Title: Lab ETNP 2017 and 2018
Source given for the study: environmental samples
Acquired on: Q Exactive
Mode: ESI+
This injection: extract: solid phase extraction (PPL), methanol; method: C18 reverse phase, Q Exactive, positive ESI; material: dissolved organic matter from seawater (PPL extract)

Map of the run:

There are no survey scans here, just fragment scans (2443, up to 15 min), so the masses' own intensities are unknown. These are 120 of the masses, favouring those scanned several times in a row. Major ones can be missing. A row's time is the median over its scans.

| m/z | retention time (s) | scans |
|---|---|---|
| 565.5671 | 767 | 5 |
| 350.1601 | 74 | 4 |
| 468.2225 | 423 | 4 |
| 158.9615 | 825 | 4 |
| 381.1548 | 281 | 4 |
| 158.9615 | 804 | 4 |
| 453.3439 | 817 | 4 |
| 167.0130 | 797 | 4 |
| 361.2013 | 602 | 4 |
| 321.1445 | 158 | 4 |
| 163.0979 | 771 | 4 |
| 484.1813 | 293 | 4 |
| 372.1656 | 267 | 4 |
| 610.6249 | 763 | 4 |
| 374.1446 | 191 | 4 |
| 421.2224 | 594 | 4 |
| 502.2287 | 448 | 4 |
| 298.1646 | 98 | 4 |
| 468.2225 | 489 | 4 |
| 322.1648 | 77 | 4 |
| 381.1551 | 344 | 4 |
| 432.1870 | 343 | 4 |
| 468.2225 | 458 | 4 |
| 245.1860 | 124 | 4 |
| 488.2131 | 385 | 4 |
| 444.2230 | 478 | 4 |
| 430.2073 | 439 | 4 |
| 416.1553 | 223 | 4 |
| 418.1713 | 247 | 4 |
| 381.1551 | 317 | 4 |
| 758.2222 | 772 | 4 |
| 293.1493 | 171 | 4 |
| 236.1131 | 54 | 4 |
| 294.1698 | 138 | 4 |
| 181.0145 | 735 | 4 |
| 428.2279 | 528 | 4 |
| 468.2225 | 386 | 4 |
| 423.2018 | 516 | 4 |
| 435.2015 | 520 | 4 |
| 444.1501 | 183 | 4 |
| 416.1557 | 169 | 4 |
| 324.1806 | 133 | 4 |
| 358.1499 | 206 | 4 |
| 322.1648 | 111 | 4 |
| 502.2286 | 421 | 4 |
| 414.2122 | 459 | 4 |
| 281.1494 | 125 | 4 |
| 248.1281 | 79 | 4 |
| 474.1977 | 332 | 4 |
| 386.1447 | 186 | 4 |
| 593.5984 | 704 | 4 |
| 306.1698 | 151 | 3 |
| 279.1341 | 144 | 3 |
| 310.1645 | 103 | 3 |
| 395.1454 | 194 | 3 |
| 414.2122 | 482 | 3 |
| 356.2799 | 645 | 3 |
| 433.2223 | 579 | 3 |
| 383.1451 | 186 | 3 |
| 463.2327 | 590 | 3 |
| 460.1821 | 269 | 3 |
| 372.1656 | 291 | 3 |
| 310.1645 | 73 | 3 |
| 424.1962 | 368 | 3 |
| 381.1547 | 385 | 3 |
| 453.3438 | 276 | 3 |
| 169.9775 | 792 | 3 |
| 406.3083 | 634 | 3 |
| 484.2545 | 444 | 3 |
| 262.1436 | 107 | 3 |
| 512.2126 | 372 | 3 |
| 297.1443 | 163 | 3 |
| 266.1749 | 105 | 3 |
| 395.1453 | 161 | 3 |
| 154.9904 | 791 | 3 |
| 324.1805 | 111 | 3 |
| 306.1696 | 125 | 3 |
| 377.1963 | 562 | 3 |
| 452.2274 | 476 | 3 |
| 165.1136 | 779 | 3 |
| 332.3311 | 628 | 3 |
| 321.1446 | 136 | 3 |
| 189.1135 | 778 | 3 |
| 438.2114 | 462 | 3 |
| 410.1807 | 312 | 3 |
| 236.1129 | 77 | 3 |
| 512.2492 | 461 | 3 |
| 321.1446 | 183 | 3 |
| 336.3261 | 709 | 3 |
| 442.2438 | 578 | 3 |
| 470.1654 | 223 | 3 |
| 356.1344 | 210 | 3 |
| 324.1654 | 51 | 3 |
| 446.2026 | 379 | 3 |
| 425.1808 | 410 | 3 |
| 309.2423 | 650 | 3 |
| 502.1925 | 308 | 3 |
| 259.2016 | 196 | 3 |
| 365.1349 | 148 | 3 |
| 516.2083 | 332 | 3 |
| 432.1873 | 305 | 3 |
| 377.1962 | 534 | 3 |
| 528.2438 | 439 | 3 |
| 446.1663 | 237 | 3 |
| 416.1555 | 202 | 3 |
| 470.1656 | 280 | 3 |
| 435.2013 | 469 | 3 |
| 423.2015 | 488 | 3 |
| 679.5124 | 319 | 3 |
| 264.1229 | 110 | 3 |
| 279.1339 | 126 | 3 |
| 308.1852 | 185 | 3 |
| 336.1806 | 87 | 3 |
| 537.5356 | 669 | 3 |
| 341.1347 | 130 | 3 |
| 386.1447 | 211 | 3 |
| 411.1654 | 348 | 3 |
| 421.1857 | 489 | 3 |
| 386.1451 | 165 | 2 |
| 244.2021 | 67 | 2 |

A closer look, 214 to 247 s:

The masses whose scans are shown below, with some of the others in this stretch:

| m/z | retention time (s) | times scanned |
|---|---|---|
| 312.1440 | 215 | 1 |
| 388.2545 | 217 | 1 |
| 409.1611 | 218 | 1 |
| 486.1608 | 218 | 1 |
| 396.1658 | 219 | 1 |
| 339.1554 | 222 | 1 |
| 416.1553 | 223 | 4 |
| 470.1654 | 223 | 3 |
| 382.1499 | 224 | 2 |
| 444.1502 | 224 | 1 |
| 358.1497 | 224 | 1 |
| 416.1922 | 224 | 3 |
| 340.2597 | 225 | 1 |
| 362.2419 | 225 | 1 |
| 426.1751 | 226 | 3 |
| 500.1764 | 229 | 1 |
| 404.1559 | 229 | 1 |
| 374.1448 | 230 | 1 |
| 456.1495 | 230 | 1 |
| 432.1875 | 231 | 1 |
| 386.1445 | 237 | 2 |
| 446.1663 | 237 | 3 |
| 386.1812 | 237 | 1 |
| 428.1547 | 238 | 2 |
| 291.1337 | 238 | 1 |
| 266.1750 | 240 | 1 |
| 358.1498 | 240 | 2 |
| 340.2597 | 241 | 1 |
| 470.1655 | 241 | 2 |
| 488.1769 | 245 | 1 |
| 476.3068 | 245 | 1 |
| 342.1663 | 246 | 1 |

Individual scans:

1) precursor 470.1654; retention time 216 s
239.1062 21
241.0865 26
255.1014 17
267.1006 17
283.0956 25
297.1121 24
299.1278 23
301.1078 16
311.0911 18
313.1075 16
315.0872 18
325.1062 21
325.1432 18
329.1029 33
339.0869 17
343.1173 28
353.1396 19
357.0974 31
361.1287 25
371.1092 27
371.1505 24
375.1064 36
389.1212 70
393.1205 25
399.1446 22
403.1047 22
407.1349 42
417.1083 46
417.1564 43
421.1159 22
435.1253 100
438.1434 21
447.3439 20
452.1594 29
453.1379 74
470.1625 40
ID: Best ion formula, uncertain: C21H28NO11+. Confidence 0.81.
Peak formulas, by exact mass: 470.1625 = C21H28NO11+ precursor | 453.1379 = C21H25O11+ loss of NH3 | 407.1349 = C20H23O9+ loss of CH5NO2 | 375.1064 = C19H19O8+ | 361.1287 = C19H21O7+ | 357.0974 = C19H17O7+ | 343.1173 = C19H19O6+ | 339.0869 = C19H15O6+ | 329.1029 = C18H17O6+ | 325.1432 = C20H21O4+ | 325.1062 = C19H17O5+ | 313.1075 = C18H17O5+ | 311.0911 = C18H15O5+ | 301.1078 = C17H17O5+ | 299.1278 = C18H19O4+ | 297.1121 = C18H17O4+ | 255.1014 = C16H15O3+ | 241.0865 = C15H13O3+ | 239.1062 = C16H15O2+

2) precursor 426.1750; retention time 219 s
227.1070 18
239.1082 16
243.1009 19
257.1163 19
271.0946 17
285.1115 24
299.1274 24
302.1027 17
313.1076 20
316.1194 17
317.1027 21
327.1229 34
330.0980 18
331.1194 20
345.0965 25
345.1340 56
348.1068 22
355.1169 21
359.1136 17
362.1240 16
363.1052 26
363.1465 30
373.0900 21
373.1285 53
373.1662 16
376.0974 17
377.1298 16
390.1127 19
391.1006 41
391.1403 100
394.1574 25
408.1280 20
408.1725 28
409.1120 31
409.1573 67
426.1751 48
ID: The ion is C20H28NO9+. Confidence 0.99.
Peak formulas, by exact mass: 426.1751 = C20H28NO9+ precursor | 391.1403 = C20H23O8+ loss of H2O + NH3 | 373.1285 = C20H21O7+ loss of 2 H2O + NH3 | 362.1240 = C18H20NO7+ | 359.1136 = C19H19O7+ | 355.1169 = C20H19O6+ | 348.1068 = C17H18NO7+ | 345.1340 = C19H21O6+ | 345.0965 = C18H17O7+ | 330.0980 = C17H16NO6+ | 327.1229 = C19H19O5+ | 317.1027 = C17H17O6+ | 313.1076 = C18H17O5+ | 299.1274 = C18H19O4+ | 285.1115 = C17H17O4+ | 257.1163 = C16H17O3+ | 243.1009 = C15H15O3+ | 227.1070 = C15H15O2+

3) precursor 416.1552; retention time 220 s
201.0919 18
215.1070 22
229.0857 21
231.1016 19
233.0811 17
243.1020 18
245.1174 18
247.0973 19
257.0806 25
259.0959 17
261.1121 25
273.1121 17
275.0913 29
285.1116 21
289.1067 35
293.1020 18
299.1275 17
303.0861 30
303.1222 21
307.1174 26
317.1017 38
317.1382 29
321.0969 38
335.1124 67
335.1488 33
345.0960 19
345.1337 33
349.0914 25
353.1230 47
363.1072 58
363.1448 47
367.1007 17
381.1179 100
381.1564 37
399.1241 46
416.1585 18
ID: C18H26NO10+; most likely C18H22O10 as [M+NH4]+. No structure assigned. Confidence 0.97.
Peak formulas, by exact mass: 416.1585 = C18H26NO10+ precursor | 381.1179 = C18H21O9+ loss of H2O + NH3 | 363.1072 = C18H19O8+ loss of 2 H2O + NH3 | 353.1230 = C17H21O8+ loss of CH5NO2 | 349.0914 = C17H17O8+ | 345.0960 = C18H17O7+ | 335.1124 = C17H19O7+ | 321.0969 = C16H17O7+ | 317.1017 = C17H17O6+ | 307.1174 = C16H19O6+ | 303.1222 = C17H19O5+ | 303.0861 = C16H15O6+ | 293.1020 = C15H17O6+ | 289.1067 = C16H17O5+ | 285.1116 = C17H17O4+ | 275.0913 = C15H15O5+ | 273.1121 = C16H17O4+ | 261.1121 = C15H17O4+ | 259.0959 = C15H15O4+ | 257.0806 = C15H13O4+ | 247.0973 = C14H15O4+ | 245.1174 = C15H17O3+ | 243.1020 = C15H15O3+ | 233.0811 = C13H13O4+ | 231.1016 = C14H15O3+ | 215.1070 = C14H15O2+ | 201.0919 = C13H13O2+

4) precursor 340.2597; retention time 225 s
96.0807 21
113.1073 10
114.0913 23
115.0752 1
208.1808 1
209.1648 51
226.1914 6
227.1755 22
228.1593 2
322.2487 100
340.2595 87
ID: [M+H]+ of C18H33N3O3, probably O=C1CCCCCNC(=O)CCCCCNC(=O)CCCCCN1. Confidence 0.75.
Peak formulas, by exact mass: 340.2595 = C18H34N3O3+ precursor | 322.2487 = C18H32N3O2+ loss of H2O | 227.1755 = C12H23N2O2+ | 226.1914 = C12H24N3O+ | 209.1648 = C12H21N2O+ | 114.0913 = C6H12NO+ | 113.1073 = C6H13N2+ | 96.0807 = C6H10N+
Chance of each structure for C18H33N3O3 [M+H]+: O=C1CCCCCNC(=O)CCCCCNC(=O)CCCCCN1: 75% | not listed: 25%

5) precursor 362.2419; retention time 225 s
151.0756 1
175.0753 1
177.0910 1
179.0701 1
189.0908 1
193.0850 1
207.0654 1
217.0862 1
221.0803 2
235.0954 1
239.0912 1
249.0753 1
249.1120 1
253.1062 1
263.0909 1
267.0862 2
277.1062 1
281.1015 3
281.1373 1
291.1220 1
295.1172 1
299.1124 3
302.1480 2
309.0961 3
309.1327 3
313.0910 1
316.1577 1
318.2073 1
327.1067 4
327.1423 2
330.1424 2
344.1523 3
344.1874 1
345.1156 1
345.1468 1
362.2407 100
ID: Elutes with scan 4, and the two masses fit one molecule, C18H33N3O3, as [M+H]+ there and [M+Na]+ here. So this ion is probably C18H33N3NaO3+.

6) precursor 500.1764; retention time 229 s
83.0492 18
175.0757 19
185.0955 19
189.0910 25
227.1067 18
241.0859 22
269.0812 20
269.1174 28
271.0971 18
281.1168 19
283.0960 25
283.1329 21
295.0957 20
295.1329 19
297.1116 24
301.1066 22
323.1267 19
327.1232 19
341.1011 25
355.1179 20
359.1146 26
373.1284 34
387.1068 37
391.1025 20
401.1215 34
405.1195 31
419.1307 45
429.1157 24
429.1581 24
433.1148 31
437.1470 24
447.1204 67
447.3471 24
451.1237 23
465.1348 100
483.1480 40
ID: C22H30NO12+; most likely C22H26O12 as [M+NH4]+. No structure assigned. Confidence 0.94.
Peak formulas, by exact mass: 483.1480 = C22H27O12+ loss of NH3 | 451.1237 = C21H23O11+ | 433.1148 = C21H21O10+ | 405.1195 = C20H21O9+ | 401.1215 = C21H21O8+ | 391.1025 = C19H19O9+ | 387.1068 = C20H19O8+ | 373.1284 = C20H21O7+ | 355.1179 = C20H19O6+ | 341.1011 = C19H17O6+ | 327.1232 = C19H19O5+ | 323.1267 = C20H19O4+ | 301.1066 = C17H17O5+ | 295.1329 = C19H19O3+ | 283.1329 = C18H19O3+ | 271.0971 = C16H15O4+ | 269.1174 = C17H17O3+ | 269.0812 = C16H13O4+ | 241.0859 = C15H13O3+ | 227.1067 = C15H15O2+ | 189.0910 = C12H13O2+ | 185.0955 = C13H13O+ | 175.0757 = C11H11O2+ | 83.0492 = C5H7O+

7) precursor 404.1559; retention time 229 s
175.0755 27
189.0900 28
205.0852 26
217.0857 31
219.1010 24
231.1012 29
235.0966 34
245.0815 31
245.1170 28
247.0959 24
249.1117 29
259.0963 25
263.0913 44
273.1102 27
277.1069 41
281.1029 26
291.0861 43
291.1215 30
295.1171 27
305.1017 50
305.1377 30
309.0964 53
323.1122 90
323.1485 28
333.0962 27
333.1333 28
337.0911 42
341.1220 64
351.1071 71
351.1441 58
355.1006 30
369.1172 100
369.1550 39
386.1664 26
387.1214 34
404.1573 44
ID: C17H26NO10+; most likely C17H22O10 as [M+NH4]+. No structure assigned. Confidence 0.93.
Peak formulas, by exact mass: 404.1573 = C17H26NO10+ precursor | 369.1172 = C17H21O9+ loss of H2O + NH3 | 351.1071 = C17H19O8+ loss of 2 H2O + NH3 | 341.1220 = C16H21O8+ loss of CH5NO2 | 337.0911 = C16H17O8+ | 333.0962 = C17H17O7+ | 323.1122 = C16H19O7+ | 309.0964 = C15H17O7+ | 305.1017 = C16H17O6+ | 295.1171 = C15H19O6+ | 291.1215 = C16H19O5+ | 291.0861 = C15H15O6+ | 281.1029 = C14H17O6+ | 277.1069 = C15H17O5+ | 263.0913 = C14H15O5+ | 259.0963 = C15H15O4+ | 249.1117 = C14H17O4+ | 247.0959 = C14H15O4+ | 245.1170 = C15H17O3+ | 245.0815 = C14H13O4+ | 235.0966 = C13H15O4+ | 231.1012 = C14H15O3+ | 219.1010 = C13H15O3+ | 217.0857 = C13H13O3+ | 205.0852 = C12H13O3+ | 175.0755 = C11H11O2+

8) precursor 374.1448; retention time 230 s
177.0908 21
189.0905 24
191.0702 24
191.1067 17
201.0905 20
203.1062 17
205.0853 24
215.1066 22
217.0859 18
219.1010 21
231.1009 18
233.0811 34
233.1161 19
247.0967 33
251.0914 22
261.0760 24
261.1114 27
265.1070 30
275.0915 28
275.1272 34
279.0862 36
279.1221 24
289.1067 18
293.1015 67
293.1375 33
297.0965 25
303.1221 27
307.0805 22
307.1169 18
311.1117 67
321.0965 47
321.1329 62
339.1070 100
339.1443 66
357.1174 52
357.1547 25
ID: C16H24NO9+; most likely C16H20O9 as [M+NH4]+. No structure assigned. Confidence 1.00.
Peak formulas, by exact mass: 357.1174 = C16H21O9+ loss of NH3 | 339.1070 = C16H19O8+ loss of H2O + NH3 | 321.0965 = C16H17O7+ loss of 2 H2O + NH3 | 311.1117 = C15H19O7+ loss of CH5NO2 | 307.0805 = C15H15O7+ | 297.0965 = C14H17O7+ loss of C2H7NO2 | 293.1015 = C15H17O6+ | 279.1221 = C15H19O5+ loss of CH5NO4 | 279.0862 = C14H15O6+ | 275.0915 = C15H15O5+ | 265.1070 = C14H17O5+ | 261.1114 = C15H17O4+ | 261.0760 = C14H13O5+ | 251.0914 = C13H15O5+ | 247.0967 = C14H15O4+ | 233.0811 = C13H13O4+ | 231.1009 = C14H15O3+ | 219.1010 = C13H15O3+ | 217.0859 = C13H13O3+ | 215.1066 = C14H15O2+ | 205.0853 = C12H13O3+ | 203.1062 = C13H15O2+ | 201.0905 = C13H13O2+ | 191.1067 = C12H15O2+ | 191.0702 = C11H11O3+ | 189.0905 = C12H13O2+ | 177.0908 = C11H13O2+

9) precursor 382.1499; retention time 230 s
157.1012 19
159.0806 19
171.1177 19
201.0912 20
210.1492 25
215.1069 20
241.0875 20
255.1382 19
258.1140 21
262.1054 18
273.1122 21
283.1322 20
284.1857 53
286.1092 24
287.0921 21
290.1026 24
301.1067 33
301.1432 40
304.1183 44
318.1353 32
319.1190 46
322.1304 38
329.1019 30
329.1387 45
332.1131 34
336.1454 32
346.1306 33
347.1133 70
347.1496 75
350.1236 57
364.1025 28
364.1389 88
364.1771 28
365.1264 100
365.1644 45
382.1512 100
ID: Best ion formula, uncertain: C18H24NO8+. Confidence 0.80.
Peak formulas, by exact mass: 382.1512 = C18H24NO8+ precursor | 364.1389 = C18H22NO7+ loss of H2O | 350.1236 = C17H20NO7+ loss of CH4O | 347.1133 = C18H19O7+ loss of H2O + NH3 | 336.1454 = C17H22NO6+ loss of CH2O2 | 332.1131 = C17H18NO6+ | 329.1019 = C18H17O6+ loss of 2 H2O + NH3 | 319.1190 = C17H19O6+ loss of CH5NO2 | 304.1183 = C16H18NO5+ loss of C2H6O3 | 301.1067 = C17H17O5+ | 290.1026 = C15H16NO5+ loss of C3H8O3 | 287.0921 = C16H15O5+ | 273.1122 = C16H17O4+ | 255.1382 = C17H19O2+ | 215.1069 = C14H15O2+ | 210.1492 = C12H20NO2+ | 201.0912 = C13H13O2+ | 171.1177 = C13H15+ | 159.0806 = C11H11O+ | 157.1012 = C12H13+

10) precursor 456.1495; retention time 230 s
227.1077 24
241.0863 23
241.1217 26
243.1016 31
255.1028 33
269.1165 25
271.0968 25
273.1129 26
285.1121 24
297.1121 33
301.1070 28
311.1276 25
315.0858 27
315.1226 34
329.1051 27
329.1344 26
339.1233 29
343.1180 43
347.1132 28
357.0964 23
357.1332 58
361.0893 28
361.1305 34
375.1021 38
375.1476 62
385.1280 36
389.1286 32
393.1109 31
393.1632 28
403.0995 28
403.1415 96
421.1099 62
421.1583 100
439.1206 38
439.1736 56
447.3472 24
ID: Best ion formula, uncertain: C20H26NO11+.

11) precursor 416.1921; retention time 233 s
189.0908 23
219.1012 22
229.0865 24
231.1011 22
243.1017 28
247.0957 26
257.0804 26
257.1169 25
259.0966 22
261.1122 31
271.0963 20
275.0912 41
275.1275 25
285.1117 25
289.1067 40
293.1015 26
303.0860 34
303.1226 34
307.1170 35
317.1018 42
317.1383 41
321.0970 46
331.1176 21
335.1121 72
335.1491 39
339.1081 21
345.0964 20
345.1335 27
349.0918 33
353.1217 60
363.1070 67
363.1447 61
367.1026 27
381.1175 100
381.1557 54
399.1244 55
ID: C19H30NO9+; most likely C19H26O9 as [M+NH4]+. No structure assigned. Confidence 0.93.
Peak formulas, by exact mass: 381.1557 = C19H25O8+ loss of H2O + NH3 | 363.1447 = C19H23O7+ loss of 2 H2O + NH3 | 353.1217 = C17H21O8+ | 345.1335 = C19H21O6+ | 339.1081 = C16H19O8+ | 335.1491 = C18H23O6+ | 335.1121 = C17H19O7+ | 331.1176 = C18H19O6+ | 321.0970 = C16H17O7+ | 317.1383 = C18H21O5+ | 317.1018 = C17H17O6+ | 307.1170 = C16H19O6+ | 303.1226 = C17H19O5+ | 303.0860 = C16H15O6+ | 289.1067 = C16H17O5+ | 285.1117 = C17H17O4+ | 275.1275 = C16H19O4+ | 271.0963 = C16H15O4+ | 257.1169 = C16H17O3+ | 219.1012 = C13H15O3+ | 189.0908 = C12H13O2+

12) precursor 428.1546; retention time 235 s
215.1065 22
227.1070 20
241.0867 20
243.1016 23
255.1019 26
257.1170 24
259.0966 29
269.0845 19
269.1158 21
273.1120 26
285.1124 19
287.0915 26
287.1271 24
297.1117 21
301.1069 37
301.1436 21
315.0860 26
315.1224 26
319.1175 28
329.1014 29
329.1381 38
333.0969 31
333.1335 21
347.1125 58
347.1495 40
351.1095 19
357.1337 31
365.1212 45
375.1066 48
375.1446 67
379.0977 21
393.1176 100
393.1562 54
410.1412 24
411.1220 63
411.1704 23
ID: C19H26NO10+; most likely C19H22O10 as [M+NH4]+. No structure assigned. Confidence 0.96.
Peak formulas, by exact mass: 393.1176 = C19H21O9+ loss of H2O + NH3 | 375.1066 = C19H19O8+ loss of 2 H2O + NH3 | 347.1125 = C18H19O7+ | 333.1335 = C18H21O6+ loss of CH5NO4 | 333.0969 = C17H17O7+ | 329.1014 = C18H17O6+ | 319.1175 = C17H19O6+ | 315.1224 = C18H19O5+ | 315.0860 = C17H15O6+ | 301.1436 = C18H21O4+ | 301.1069 = C17H17O5+ | 297.1117 = C18H17O4+ | 287.1271 = C17H19O4+ | 287.0915 = C16H15O5+ | 285.1124 = C17H17O4+ | 273.1120 = C16H17O4+ | 259.0966 = C15H15O4+ | 257.1170 = C16H17O3+ | 255.1019 = C16H15O3+ | 243.1016 = C15H15O3+ | 227.1070 = C15H15O2+ | 215.1065 = C14H15O2+

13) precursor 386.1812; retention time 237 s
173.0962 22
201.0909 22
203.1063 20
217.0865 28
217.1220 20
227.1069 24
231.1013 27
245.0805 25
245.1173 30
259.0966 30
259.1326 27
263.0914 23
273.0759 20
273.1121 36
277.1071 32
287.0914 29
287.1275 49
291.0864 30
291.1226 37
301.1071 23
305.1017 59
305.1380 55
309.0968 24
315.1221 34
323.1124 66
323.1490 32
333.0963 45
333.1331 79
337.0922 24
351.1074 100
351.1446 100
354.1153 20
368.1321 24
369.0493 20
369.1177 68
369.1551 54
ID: C18H28NO8+; most likely C18H24O8 as [M+NH4]+. No structure assigned. Confidence 0.97.
Peak formulas, by exact mass: 369.1551 = C18H25O8+ loss of NH3 | 351.1446 = C18H23O7+ loss of H2O + NH3 | 333.1331 = C18H21O6+ loss of 2 H2O + NH3 | 323.1490 = C17H23O6+ loss of CH5NO2 | 323.1124 = C16H19O7+ | 315.1221 = C18H19O5+ | 309.0968 = C15H17O7+ | 305.1380 = C17H21O5+ | 305.1017 = C16H17O6+ | 301.1071 = C17H17O5+ | 291.1226 = C16H19O5+ | 291.0864 = C15H15O6+ | 287.1275 = C17H19O4+ | 287.0914 = C16H15O5+ | 277.1071 = C15H17O5+ | 273.1121 = C16H17O4+ | 273.0759 = C15H13O5+ | 259.1326 = C16H19O3+ | 259.0966 = C15H15O4+ | 245.1173 = C15H17O3+ | 227.1069 = C15H15O2+ | 217.1220 = C14H17O2+ | 203.1063 = C13H15O2+ | 201.0909 = C13H13O2+ | 173.0962 = C12H13O+

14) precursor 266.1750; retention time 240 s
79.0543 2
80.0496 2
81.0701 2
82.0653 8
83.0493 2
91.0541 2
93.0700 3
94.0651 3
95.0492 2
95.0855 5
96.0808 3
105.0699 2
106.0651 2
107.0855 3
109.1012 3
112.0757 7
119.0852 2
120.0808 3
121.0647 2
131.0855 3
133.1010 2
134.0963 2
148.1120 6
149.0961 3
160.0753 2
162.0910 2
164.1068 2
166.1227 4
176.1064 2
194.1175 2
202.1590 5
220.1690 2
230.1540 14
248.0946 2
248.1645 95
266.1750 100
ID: The ion is C15H24NO3+. Confidence 1.00.
Peak formulas, by exact mass: 266.1750 = C15H24NO3+ precursor | 248.1645 = C15H22NO2+ loss of H2O | 230.1540 = C15H20NO+ loss of 2 H2O | 202.1590 = C14H20N+ loss of CH2O2 + H2O | 166.1227 = C10H16NO+ | 148.1120 = C10H14N+ | 112.0757 = C6H10NO+ | 95.0855 = C7H11+ | 82.0653 = C5H8N+

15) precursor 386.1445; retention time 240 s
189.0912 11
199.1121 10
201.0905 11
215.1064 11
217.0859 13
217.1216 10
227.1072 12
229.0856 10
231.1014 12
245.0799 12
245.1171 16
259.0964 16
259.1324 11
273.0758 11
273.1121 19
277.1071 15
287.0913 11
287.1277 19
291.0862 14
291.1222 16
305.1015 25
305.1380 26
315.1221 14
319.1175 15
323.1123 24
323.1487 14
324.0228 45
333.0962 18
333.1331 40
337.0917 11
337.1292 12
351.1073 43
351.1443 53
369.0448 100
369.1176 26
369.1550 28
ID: C17H24NO9+; most likely C17H20O9 as [M+NH4]+. No structure assigned. Confidence 0.89.
Peak formulas, by exact mass: 369.1176 = C17H21O9+ loss of NH3 | 351.1073 = C17H19O8+ loss of H2O + NH3 | 337.0917 = C16H17O8+ | 333.0962 = C17H17O7+ loss of 2 H2O + NH3 | 323.1123 = C16H19O7+ loss of CH5NO2 | 305.1015 = C16H17O6+ | 291.1222 = C16H19O5+ loss of CH5NO4 | 291.0862 = C15H15O6+ | 287.0913 = C16H15O5+ | 277.1071 = C15H17O5+ | 273.1121 = C16H17O4+ | 273.0758 = C15H13O5+ | 259.1324 = C16H19O3+ | 259.0964 = C15H15O4+ | 245.1171 = C15H17O3+ | 245.0799 = C14H13O4+ | 231.1014 = C14H15O3+ | 229.0856 = C14H13O3+ | 227.1072 = C15H15O2+ | 217.1216 = C14H17O2+ | 217.0859 = C13H13O3+ | 215.1064 = C14H15O2+ | 201.0905 = C13H13O2+ | 199.1121 = C14H15O+ | 189.0912 = C12H13O2+

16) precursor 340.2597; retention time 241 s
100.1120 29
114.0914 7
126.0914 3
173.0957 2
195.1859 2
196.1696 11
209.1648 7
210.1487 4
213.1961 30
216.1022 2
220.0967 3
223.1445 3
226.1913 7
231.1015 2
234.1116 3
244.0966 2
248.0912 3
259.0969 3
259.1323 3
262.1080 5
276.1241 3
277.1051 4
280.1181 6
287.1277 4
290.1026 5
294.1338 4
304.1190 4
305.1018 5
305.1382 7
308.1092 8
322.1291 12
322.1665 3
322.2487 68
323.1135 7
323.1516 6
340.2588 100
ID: Tentatively O=C1CCCCCNC(=O)CCCCCNC(=O)CCCCCN1 (C18H33N3O3, [M+H]+). Confidence 0.63. Class: Lactams. This scan alone may not settle the call.
Peak formulas, by exact mass: 340.2588 = C18H34N3O3+ precursor | 322.2487 = C18H32N3O2+ loss of H2O | 226.1913 = C12H24N3O+ | 223.1445 = C12H19N2O2+ | 213.1961 = C12H25N2O+ | 210.1487 = C12H20NO2+ | 209.1648 = C12H21N2O+ | 196.1696 = C12H22NO+ | 126.0914 = C7H12NO+ | 114.0914 = C6H12NO+ | 100.1120 = C6H14N+
Chance of each structure: O=C1CCCCCNC(=O)CCCCCNC(=O)CCCCCN1 as [M+H]+: 63% | 6-[6-(6-aminohexanoylamino)hexanoylamino]hexanoic acid, NCCCCCC(=O)NCCCCCC(=O)NCCCCCC(=O)O as [M+H-H2O]+: 3% | not listed: 34%

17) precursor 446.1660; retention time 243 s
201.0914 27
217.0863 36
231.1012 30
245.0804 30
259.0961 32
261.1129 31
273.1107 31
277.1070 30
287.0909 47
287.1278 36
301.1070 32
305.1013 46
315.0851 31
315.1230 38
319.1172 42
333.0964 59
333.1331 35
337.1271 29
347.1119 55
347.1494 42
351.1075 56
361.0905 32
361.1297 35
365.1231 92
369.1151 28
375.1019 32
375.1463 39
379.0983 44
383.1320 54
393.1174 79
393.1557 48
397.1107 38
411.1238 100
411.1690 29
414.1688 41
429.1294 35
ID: Best ion formula, uncertain: C19H28NO11+. Confidence 0.69.
Peak formulas, by exact mass: 393.1174 = C19H21O9+ loss of 2 H2O + NH3 | 383.1320 = C18H23O9+ loss of CH5NO2 | 365.1231 = C18H21O8+ | 361.0905 = C18H17O8+ | 351.1075 = C17H19O8+ | 347.1119 = C18H19O7+ | 337.1271 = C17H21O7+ | 333.1331 = C18H21O6+ | 333.0964 = C17H17O7+ | 319.1172 = C17H19O6+ | 315.1230 = C18H19O5+ | 315.0851 = C17H15O6+ | 305.1013 = C16H17O6+ | 301.1070 = C17H17O5+ | 287.1278 = C17H19O4+ | 287.0909 = C16H15O5+ | 277.1070 = C15H17O5+ | 261.1129 = C15H17O4+ | 245.0804 = C14H13O4+ | 231.1012 = C14H15O3+ | 217.0863 = C13H13O3+ | 201.0914 = C13H13O2+

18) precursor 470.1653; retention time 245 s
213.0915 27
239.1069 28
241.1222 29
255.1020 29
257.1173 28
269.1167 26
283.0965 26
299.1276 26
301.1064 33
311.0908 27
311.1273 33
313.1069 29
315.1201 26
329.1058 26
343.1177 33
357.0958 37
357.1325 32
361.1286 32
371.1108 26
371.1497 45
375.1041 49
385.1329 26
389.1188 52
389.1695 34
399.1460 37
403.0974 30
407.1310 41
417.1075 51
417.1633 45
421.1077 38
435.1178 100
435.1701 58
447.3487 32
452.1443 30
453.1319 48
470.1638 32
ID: Best ion formula, uncertain: C21H28NO11+.

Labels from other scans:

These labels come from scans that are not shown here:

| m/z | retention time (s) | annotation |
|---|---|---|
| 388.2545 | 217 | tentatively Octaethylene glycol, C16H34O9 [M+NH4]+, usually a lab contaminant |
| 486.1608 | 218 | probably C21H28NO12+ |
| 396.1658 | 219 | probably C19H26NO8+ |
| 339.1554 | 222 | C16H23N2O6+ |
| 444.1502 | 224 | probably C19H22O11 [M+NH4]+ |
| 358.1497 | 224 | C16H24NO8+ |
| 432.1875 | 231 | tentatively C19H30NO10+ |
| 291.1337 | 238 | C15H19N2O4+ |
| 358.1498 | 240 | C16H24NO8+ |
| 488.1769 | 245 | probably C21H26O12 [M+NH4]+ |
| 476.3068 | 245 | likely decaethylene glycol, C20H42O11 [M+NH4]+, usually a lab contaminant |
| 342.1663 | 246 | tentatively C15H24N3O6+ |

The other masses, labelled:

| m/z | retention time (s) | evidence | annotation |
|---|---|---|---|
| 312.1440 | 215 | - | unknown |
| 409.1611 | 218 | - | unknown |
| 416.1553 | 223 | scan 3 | probably C18H22O10 [M+NH4]+ |
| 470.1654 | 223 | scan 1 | tentatively C21H28NO11+ |
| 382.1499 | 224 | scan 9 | tentatively C18H24NO8+ |
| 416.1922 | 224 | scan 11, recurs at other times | probably C19H26O9 [M+NH4]+ (perhaps background, or a peak's tail) |
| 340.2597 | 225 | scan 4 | likely O=C1CCCCCNC(=O)CCCCCNC(=O)CCCCCN1, C18H33N3O3 [M+H]+, usually a lab contaminant |
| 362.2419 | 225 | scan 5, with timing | probably [M+Na]+ of the molecule that gives 340.2597 (likely O=C1CCCCCNC(=O)CCCCCNC(=O)CCCCCN1), usually a lab contaminant |
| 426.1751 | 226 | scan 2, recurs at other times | C20H28NO9+ (perhaps background, or a peak's tail) |
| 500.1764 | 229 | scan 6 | probably C22H26O12 [M+NH4]+ |
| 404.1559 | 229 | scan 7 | probably C17H22O10 [M+NH4]+ |
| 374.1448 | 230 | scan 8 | probably C16H20O9 [M+NH4]+ |
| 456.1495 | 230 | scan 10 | tentatively C20H26NO11+ |
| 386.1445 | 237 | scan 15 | probably C17H20O9 [M+NH4]+ |
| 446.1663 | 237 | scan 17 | tentatively C19H28NO11+ |
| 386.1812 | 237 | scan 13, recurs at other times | probably C18H24O8 [M+NH4]+ (perhaps background, or a peak's tail) |
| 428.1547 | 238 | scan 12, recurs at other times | probably C19H22O10 [M+NH4]+ (perhaps background, or a peak's tail) |
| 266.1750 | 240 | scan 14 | C15H24NO3+ |
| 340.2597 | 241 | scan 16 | tentatively O=C1CCCCCNC(=O)CCCCCNC(=O)CCCCCN1, C18H33N3O3 [M+H]+, usually a lab contaminant |
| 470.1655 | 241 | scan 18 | tentatively C21H28NO11+ |

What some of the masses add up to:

- At 225 s, 2 masses probably come from one molecule, likely O=C1CCCCCNC(=O)CCCCCNC(=O)CCCCCN1 (C18H33N3O3), usually a lab contaminant: 340.2597 [M+H]+ and 362.2419 [M+Na]+.